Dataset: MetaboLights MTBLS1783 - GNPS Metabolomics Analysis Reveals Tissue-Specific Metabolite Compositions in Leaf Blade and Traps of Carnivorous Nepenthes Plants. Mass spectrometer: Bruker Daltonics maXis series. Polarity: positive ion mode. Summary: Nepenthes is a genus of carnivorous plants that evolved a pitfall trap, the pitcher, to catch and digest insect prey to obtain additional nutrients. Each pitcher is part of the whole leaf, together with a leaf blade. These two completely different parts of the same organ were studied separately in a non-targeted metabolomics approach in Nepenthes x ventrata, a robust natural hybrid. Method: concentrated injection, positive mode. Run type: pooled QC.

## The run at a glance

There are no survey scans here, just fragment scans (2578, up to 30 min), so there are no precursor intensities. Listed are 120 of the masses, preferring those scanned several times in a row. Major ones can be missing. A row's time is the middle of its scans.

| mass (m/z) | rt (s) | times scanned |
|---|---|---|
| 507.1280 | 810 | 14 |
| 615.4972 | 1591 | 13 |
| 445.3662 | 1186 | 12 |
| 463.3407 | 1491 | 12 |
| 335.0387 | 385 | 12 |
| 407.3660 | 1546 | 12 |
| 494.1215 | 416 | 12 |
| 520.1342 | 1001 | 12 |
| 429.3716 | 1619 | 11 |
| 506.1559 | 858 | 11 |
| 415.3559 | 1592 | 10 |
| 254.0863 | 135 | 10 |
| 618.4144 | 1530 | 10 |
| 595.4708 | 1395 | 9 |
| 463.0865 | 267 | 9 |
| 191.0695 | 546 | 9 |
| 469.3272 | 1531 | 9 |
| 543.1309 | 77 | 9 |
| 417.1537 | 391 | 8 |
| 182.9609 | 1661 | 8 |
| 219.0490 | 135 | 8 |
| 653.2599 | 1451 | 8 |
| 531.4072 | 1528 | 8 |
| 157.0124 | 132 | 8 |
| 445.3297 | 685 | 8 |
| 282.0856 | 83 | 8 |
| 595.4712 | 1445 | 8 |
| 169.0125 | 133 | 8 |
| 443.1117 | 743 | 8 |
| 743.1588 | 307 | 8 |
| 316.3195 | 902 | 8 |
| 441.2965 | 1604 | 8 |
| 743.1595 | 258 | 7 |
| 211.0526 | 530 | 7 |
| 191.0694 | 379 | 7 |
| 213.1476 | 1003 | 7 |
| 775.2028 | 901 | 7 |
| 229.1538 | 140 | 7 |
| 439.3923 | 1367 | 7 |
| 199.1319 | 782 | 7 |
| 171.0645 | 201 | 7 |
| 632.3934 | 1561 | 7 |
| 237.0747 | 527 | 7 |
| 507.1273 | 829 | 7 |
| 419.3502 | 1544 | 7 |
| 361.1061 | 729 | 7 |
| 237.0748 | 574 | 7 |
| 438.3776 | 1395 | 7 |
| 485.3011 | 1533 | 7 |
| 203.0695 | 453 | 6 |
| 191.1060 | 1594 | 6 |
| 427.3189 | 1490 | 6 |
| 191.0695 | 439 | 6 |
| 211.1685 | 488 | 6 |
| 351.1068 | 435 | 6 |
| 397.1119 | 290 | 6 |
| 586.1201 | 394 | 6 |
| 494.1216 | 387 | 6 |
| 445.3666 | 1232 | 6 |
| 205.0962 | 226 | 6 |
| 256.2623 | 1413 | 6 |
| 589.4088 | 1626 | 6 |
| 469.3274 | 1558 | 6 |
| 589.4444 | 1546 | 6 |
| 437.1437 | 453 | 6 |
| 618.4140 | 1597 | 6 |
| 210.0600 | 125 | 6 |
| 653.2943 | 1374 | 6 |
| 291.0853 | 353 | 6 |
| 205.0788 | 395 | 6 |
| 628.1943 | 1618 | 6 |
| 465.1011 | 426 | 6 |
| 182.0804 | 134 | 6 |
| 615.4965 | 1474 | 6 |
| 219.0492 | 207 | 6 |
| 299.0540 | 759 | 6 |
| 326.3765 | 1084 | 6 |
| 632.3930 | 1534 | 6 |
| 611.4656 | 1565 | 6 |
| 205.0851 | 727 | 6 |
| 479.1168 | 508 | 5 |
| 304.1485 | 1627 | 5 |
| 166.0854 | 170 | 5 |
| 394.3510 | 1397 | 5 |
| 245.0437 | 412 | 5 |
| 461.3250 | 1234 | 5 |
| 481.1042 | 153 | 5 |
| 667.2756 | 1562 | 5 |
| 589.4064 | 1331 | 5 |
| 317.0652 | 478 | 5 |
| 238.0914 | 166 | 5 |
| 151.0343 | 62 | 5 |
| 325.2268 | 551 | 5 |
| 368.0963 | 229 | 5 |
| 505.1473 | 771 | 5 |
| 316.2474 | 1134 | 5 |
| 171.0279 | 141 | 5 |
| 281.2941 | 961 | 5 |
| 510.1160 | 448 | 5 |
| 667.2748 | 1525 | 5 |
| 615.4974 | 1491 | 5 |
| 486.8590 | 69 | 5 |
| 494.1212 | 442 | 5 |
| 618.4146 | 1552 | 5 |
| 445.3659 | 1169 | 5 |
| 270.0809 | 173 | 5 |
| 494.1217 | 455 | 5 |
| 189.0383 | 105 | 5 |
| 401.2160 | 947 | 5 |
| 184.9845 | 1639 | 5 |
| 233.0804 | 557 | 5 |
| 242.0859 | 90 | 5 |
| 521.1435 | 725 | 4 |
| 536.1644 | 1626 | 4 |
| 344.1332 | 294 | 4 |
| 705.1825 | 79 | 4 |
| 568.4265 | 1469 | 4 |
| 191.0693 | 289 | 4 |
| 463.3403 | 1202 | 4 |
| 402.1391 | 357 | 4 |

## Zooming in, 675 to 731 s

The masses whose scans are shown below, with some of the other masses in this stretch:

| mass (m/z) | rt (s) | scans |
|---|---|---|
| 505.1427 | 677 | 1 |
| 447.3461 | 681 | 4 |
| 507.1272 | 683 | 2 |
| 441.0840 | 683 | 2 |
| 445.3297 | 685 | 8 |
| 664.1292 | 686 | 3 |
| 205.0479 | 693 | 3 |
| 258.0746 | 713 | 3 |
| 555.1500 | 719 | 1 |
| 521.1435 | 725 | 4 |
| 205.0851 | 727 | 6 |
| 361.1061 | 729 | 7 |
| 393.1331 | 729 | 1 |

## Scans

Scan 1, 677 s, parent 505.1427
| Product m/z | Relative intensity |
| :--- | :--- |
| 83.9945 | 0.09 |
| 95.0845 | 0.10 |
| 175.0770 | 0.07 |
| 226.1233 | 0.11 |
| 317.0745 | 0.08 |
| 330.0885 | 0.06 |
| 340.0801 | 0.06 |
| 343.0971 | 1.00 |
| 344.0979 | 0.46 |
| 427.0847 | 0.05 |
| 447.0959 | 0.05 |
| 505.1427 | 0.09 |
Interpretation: No formula scored well. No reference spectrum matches.

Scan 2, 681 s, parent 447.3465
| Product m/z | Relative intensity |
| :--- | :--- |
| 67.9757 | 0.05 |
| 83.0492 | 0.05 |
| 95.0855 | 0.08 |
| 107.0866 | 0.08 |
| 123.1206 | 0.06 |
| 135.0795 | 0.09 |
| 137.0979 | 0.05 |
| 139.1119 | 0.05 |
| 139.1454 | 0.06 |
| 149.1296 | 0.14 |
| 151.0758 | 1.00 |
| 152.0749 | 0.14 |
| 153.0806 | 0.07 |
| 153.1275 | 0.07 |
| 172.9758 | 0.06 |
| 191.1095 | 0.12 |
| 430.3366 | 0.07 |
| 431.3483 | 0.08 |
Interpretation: Ion C28H47O4+, likely [M+H]+ of C28H46O4; structure open. A better scan would help confirm this.
Peak formulas, by exact mass:
  83.0492 C5H7O+
  95.0855 C7H11+
  135.0795 C9H11O+
  139.1119 C9H15O+
  151.0758 C9H11O2+
  153.1275 C10H17O+
Chance of each structure for C28H46O4 [M+H]+:
  13'-Carboxy-gamma-tocopherol, Cc1c(O)cc2c(c1C)OC(C)(CCCC(C)CCCC(C)CCCC(C)C(=O)O)CC2, p=13%
  other, p=87%

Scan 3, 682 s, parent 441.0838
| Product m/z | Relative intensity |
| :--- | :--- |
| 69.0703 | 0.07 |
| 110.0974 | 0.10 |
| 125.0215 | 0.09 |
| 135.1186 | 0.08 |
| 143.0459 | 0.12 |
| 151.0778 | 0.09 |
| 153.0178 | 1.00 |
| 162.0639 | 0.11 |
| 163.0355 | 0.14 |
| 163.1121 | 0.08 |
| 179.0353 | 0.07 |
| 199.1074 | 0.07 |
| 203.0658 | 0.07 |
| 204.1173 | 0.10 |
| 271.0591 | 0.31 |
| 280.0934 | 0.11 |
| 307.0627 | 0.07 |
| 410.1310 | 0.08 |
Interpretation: Tentative composition C18H14ClF4N6O+. A better scan would help confirm this. Some main peaks are unassigned, so the spectrum may be mixed.

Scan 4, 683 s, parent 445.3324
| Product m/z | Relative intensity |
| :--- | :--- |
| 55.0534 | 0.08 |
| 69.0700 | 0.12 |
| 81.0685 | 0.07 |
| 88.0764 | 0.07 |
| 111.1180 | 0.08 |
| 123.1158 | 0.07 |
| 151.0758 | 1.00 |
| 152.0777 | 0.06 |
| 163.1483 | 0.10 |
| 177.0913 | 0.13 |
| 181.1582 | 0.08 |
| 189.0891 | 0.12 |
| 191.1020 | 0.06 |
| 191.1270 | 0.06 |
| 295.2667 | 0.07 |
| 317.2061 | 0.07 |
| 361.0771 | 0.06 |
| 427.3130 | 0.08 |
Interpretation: Small ions: 163.1483 C12H19+, 69.0700 C5H9+. No formula scored well. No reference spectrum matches.

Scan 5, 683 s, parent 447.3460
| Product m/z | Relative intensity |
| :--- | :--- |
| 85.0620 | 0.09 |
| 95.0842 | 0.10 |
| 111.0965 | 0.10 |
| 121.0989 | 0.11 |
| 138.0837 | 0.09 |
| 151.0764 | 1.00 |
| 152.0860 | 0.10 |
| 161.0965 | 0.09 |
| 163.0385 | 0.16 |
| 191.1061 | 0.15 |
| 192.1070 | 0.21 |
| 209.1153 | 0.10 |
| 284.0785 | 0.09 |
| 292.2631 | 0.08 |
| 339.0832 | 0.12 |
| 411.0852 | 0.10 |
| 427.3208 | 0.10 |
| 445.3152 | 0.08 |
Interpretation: The ion is C28H47O4+. A better scan would help confirm this.

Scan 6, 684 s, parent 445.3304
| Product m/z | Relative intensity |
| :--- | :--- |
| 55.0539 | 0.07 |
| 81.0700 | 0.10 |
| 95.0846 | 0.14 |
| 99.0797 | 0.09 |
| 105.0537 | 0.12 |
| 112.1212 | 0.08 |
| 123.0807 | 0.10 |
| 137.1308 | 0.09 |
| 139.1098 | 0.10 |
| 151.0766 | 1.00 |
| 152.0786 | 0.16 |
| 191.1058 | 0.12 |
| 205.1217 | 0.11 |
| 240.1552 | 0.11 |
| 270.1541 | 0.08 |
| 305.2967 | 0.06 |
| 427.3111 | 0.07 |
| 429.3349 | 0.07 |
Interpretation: The ion is C28H45O4+. A better scan would help confirm this.

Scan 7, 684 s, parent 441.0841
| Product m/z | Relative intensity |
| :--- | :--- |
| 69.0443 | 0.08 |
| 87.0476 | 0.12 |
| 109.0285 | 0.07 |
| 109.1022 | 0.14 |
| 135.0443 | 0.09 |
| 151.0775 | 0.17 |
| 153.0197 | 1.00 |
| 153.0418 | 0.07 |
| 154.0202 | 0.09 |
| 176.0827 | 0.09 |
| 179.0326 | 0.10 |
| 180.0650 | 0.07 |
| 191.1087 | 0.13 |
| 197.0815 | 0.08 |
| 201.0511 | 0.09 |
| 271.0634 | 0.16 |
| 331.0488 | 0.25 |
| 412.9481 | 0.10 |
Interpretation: Small ions: 109.0285 C6H5O2+, 69.0443 C3H5N2+. No formula scored well. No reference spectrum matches.

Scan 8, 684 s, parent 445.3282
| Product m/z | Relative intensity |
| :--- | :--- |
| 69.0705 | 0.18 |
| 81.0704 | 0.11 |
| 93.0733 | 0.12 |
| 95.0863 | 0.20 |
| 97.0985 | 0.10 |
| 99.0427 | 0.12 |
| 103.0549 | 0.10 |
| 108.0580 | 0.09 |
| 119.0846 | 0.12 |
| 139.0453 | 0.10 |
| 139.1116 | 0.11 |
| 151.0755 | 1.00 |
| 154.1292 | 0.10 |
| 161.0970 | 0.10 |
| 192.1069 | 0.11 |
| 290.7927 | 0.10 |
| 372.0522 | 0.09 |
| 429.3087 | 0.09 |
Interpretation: The ion is C28H45O4+. A better scan would help confirm this.
Peak formulas, by exact mass:
  69.0705 C5H9+
  81.0704 C6H9+
  103.0549 C8H7+
  119.0846 C9H11+
  139.1116 C9H15O+
  151.0755 C9H11O2+

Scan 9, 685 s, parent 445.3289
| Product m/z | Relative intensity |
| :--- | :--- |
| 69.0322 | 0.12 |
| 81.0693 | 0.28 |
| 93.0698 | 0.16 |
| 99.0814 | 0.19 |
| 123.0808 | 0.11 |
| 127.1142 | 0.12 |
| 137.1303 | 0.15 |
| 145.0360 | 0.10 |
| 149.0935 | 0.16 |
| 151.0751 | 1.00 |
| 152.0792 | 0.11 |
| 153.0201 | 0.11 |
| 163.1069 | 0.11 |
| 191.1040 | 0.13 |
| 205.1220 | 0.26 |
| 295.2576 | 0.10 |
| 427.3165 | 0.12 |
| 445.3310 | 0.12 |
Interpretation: Ion C28H45O4+, likely [M+H]+ of C28H44O4; structure open.
Peak formulas, by exact mass:
  81.0693 C6H9+
  93.0698 C7H9+
  123.0808 C8H11O+
  151.0751 C9H11O2+
  205.1220 C13H17O2+
  445.3310 precursor

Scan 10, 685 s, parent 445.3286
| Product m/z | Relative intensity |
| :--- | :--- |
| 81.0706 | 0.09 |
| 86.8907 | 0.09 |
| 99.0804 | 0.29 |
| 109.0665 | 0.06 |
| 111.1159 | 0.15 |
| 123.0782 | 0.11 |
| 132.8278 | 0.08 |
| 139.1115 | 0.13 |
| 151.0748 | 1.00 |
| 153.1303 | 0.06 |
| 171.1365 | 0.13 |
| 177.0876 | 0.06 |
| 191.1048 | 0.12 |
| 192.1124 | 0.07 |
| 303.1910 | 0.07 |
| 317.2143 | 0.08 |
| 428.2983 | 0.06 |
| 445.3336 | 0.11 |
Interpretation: The ion is C28H45O4+. A better scan would help confirm this.
Peak formulas, by exact mass:
  81.0706 C6H9+
  99.0804 C6H11O+
  111.1159 C8H15+
  139.1115 C9H15O+
  151.0748 C9H11O2+
  445.3336 precursor

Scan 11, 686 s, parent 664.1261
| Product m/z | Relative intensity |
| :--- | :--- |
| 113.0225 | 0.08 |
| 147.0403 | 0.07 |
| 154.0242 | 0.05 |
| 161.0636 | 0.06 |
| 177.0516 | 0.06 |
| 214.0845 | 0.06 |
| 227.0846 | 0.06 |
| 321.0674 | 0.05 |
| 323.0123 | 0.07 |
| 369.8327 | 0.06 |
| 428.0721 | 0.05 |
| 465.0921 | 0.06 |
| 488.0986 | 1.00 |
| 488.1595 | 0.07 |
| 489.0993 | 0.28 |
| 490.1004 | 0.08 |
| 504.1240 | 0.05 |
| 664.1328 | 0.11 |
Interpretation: Tentative composition C32H26NO15+.

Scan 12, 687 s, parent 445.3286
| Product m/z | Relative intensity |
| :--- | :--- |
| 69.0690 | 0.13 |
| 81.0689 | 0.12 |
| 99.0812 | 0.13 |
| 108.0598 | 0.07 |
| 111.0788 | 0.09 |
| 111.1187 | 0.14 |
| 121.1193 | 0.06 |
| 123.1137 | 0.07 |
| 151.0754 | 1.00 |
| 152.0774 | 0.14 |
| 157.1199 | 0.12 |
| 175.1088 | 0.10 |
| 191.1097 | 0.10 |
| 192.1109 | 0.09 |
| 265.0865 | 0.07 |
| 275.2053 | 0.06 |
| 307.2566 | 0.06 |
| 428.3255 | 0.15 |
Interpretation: Tentative composition C28H45O4+. A better scan would help confirm this.
Peak formulas, by exact mass:
  69.0690 C5H9+
  81.0689 C6H9+
  99.0812 C6H11O+
  151.0754 C9H11O2+

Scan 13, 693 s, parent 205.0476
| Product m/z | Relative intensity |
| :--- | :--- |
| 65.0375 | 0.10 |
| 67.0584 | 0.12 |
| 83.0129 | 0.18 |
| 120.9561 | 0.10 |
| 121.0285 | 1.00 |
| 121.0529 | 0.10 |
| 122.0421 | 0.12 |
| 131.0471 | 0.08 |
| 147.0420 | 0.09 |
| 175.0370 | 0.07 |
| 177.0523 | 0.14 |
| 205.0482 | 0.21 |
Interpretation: Losses from the precursor: CO to 177.0523. Small ions: 83.0129 C4H3O2+. No formula scored well. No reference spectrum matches.

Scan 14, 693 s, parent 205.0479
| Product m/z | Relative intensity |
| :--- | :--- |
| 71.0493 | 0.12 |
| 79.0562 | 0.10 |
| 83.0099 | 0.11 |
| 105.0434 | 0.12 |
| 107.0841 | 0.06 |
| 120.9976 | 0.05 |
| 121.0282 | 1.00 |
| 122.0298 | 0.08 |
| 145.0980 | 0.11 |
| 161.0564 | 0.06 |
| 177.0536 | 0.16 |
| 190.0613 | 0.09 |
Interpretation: The ion is C11H9O4+.
Peak formulas, by exact mass:
  121.0282 C7H5O2+ (C4H4O2 lost)
  177.0536 C10H9O3+ (CO lost)
Chance of each structure for C11H8O4 [M+H]+:
  Droserone, CC1=C(O)C(=O)c2c(O)cccc2C1=O, p=13%
  CC(=O)c1c(O)c2ccccc2oc1=O, p=7%
  other, p=80%

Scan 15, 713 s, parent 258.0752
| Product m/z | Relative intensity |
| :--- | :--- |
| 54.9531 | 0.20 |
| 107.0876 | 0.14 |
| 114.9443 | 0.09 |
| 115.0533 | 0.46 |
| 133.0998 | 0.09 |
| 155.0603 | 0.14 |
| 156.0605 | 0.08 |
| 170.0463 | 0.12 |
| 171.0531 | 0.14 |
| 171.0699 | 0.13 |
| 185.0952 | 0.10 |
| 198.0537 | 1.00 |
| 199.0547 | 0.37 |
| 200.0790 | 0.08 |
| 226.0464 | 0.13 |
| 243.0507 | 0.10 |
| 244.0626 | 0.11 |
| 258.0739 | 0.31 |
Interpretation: Tentative composition C14H12NO4+.

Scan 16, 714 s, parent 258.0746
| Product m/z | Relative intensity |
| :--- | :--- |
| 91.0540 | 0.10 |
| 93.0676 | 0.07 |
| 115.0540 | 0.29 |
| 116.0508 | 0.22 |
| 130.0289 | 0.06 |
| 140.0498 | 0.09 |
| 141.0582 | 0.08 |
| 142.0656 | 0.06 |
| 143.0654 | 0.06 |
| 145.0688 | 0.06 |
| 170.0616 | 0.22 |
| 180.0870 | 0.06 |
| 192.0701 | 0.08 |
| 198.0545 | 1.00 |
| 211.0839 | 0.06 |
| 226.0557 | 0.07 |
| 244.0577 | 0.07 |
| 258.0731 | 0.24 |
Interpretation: Ion C14H12NO4+, likely [M+H]+ of C14H11NO4; structure open. A better scan would help confirm this.
Peak formulas, by exact mass:
  91.0540 C7H7+ (C7H5NO4 lost)
  115.0540 C9H7+ (C5H5NO4 lost)
  140.0498 C10H6N+ (C4H6O4 lost)
  142.0656 C10H8N+ (C4H4O4 lost)
  198.0545 C12H8NO2+ (C2H4O2 lost)
  258.0731 precursor

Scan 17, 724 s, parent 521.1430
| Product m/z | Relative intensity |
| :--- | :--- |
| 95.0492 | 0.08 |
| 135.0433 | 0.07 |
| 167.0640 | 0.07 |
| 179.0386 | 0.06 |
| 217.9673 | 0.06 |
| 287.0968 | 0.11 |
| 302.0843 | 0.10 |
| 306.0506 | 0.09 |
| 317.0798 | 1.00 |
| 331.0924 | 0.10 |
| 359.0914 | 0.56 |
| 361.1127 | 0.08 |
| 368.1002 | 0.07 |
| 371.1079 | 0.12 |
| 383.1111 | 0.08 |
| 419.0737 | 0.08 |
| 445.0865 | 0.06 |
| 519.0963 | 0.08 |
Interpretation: Losses from the precursor: C6H10O5 to 359.0914. Small ions: 95.0492 C6H7O+. No formula scored well. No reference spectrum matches.

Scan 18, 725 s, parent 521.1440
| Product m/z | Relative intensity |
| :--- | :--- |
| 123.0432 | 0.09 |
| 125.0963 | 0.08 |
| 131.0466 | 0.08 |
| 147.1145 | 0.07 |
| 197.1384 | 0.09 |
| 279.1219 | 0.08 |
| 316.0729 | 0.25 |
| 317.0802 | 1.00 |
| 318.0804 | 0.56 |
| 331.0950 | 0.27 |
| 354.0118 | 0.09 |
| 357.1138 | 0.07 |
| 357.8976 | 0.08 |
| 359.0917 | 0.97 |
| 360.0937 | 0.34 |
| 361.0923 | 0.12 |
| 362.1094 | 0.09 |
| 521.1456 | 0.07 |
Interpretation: Losses from the precursor: C6H10O5 to 359.0917. Small ions: 125.0963 C8H13O+. No formula scored well. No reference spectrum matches.

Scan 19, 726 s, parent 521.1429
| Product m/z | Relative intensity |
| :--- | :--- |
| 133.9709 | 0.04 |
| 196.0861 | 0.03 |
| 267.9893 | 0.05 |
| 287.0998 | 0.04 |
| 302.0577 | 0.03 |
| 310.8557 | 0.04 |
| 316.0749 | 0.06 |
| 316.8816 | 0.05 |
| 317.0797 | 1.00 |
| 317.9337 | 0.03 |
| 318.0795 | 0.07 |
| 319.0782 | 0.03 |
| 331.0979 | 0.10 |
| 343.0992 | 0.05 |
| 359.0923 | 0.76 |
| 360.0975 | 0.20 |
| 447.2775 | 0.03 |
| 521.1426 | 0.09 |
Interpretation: Losses from the precursor: C6H10O5 to 359.0923. No formula scored well. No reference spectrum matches.

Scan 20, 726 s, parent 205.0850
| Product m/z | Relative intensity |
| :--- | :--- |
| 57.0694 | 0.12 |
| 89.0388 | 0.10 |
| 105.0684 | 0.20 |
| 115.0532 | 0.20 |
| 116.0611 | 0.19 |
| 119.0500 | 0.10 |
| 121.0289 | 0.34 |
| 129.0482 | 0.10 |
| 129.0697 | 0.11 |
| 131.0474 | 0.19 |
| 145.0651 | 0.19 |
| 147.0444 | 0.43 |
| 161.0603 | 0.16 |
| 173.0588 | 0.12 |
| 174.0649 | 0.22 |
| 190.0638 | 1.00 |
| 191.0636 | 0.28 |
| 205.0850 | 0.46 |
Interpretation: Tentative composition C12H13O3+. A better scan would help confirm this.

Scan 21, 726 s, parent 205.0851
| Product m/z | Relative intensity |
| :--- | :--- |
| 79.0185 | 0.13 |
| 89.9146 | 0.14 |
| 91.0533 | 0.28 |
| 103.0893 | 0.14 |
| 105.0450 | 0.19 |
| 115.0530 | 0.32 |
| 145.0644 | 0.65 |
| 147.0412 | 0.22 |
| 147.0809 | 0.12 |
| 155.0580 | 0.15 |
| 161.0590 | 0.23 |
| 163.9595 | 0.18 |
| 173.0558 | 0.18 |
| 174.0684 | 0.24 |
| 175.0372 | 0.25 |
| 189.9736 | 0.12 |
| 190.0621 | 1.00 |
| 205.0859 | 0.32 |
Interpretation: The ion is C12H13O3+. A better scan would help confirm this.

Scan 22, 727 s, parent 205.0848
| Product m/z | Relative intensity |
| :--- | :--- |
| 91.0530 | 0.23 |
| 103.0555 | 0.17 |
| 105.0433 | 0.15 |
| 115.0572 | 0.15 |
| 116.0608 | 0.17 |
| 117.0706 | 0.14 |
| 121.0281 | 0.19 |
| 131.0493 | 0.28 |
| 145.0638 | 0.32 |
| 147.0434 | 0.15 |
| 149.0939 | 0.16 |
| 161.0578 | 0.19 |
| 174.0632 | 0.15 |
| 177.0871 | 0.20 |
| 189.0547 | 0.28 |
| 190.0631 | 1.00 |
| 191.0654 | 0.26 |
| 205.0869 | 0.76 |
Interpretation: The ion is C12H13O3+. A better scan would help confirm this.

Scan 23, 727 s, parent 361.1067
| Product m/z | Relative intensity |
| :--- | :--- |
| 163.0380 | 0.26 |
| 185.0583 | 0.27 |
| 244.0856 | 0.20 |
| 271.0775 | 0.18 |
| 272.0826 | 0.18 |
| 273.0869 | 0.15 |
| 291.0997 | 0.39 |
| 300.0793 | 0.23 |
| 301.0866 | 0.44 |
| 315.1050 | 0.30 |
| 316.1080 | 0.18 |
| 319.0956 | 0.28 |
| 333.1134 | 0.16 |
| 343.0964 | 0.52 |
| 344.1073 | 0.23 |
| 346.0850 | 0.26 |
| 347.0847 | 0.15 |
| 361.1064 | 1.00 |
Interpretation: The ion is C22H17O5+. A better scan would help confirm this.

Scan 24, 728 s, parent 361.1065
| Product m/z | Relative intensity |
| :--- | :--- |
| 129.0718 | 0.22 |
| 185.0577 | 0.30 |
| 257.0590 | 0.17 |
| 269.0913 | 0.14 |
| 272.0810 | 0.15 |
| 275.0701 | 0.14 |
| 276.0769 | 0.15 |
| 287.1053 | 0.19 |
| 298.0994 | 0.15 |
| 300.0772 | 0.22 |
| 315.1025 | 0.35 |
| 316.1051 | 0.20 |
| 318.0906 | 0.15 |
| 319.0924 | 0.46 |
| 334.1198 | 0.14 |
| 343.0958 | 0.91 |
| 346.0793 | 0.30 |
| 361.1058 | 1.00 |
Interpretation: Tentative composition C22H17O5+.

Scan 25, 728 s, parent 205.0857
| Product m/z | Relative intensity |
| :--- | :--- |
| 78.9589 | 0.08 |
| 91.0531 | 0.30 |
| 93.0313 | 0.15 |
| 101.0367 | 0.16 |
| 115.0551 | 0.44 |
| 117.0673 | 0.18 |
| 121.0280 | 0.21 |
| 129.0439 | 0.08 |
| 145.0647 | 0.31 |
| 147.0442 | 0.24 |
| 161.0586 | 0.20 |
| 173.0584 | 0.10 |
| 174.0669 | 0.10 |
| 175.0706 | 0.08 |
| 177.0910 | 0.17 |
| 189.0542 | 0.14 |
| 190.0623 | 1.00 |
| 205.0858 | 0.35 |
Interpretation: Tentative composition C12H13O3+. A better scan would help confirm this.
Peak formulas, by exact mass:
  91.0531 C7H7+ (C5H6O3 lost)
  121.0280 C7H5O2+ (C5H8O lost)
  145.0647 C10H9O+ (C2H4O2 lost)
  147.0442 C9H7O2+ (C3H6O lost)
  161.0586 C10H9O2+ (C2H4O lost)
  173.0584 C11H9O2+ (CH4O lost)
  174.0669 C11H10O2+•
  177.0910 C11H13O2+ (CO lost)
  189.0542 C11H9O3+ (CH4 lost)
  190.0623 C11H10O3+•
  205.0858 precursor

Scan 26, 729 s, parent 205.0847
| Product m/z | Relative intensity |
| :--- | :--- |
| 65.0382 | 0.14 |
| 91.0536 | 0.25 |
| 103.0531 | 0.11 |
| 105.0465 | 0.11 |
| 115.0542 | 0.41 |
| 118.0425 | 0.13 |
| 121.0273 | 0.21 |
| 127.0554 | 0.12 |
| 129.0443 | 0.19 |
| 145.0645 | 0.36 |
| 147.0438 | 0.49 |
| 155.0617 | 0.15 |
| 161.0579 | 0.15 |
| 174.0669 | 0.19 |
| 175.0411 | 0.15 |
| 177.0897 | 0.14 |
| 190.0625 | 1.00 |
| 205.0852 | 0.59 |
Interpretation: Ion C12H13O3+, likely [M+H]+ of C12H12O3; structure open.
Peak formulas, by exact mass:
  65.0382 C5H5+ (C7H8O3 lost)
  91.0536 C7H7+ (C5H6O3 lost)
  103.0531 C8H7+ (C4H6O3 lost)
  115.0542 C9H7+ (C3H6O3 lost)
  121.0273 C7H5O2+ (C5H8O lost)
  145.0645 C10H9O+ (C2H4O2 lost)
  147.0438 C9H7O2+ (C3H6O lost)
  174.0669 C11H10O2+•
  177.0897 C11H13O2+ (CO lost)
  190.0625 C11H10O3+•
  205.0852 precursor
Chance of each structure for C12H12O3 [M+H]+:
  6,8-dimethoxynaphthalen-1-ol, COc1cc(OC)c2c(O)cccc2c1, p=19%
  other, p=81%

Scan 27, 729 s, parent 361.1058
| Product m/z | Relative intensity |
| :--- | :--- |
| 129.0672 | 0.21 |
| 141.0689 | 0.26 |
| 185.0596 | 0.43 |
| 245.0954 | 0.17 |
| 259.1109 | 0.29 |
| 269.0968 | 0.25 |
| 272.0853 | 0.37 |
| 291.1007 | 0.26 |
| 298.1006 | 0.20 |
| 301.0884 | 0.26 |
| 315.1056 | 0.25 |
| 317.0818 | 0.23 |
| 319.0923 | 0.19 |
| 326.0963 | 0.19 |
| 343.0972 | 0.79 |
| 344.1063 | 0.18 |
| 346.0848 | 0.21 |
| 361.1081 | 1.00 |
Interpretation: The ion is C22H17O5+.

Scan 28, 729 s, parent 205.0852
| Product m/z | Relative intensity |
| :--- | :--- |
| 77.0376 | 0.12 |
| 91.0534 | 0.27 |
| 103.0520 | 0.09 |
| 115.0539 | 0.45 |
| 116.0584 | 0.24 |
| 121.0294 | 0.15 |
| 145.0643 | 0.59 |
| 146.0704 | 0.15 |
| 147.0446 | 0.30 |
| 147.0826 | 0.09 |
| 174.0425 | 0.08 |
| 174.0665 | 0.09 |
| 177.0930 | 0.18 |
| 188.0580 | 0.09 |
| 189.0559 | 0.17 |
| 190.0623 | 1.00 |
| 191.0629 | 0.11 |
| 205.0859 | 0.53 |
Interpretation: The ion is C12H13O3+. A better scan would help confirm this.
Peak formulas, by exact mass:
  77.0376 C6H5+ (C6H8O3 lost)
  91.0534 C7H7+ (C5H6O3 lost)
  115.0539 C9H7+ (C3H6O3 lost)
  145.0643 C10H9O+ (C2H4O2 lost)
  147.0446 C9H7O2+ (C3H6O lost)
  190.0623 C11H10O3+•
  205.0859 precursor

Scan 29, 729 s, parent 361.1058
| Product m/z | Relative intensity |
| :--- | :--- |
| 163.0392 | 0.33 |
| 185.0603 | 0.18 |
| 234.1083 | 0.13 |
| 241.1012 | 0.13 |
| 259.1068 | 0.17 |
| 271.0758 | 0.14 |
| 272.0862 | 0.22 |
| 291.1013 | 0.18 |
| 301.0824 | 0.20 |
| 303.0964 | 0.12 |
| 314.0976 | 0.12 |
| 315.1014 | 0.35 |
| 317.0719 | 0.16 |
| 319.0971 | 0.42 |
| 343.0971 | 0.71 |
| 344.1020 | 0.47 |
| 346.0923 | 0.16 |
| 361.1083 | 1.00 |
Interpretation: The ion is C22H17O5+.

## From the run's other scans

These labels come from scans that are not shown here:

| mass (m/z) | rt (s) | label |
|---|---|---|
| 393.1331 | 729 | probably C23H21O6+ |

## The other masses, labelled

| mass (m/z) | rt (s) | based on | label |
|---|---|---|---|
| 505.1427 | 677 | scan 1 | unlabelled |
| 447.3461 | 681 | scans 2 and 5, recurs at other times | probably C28H46O4 [M+H]+ (perhaps background, or a peak's tail) |
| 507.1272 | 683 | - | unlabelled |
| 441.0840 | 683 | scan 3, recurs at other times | tentatively C18H14ClF4N6O+ (the spectrum may be mixed) (perhaps background, or a peak's tail) |
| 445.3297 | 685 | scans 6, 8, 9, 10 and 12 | probably C28H44O4 [M+H]+ |
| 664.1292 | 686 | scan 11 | tentatively C32H26NO15+ |
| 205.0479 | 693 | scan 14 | C11H9O4+ |
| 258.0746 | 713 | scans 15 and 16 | probably C14H11NO4 [M+H]+ |
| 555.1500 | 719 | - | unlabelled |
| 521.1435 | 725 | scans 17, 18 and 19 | unlabelled |
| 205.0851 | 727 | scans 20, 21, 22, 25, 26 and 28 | probably C12H12O3 [M+H]+ |
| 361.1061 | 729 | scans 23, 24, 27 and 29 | probably C22H17O5+ |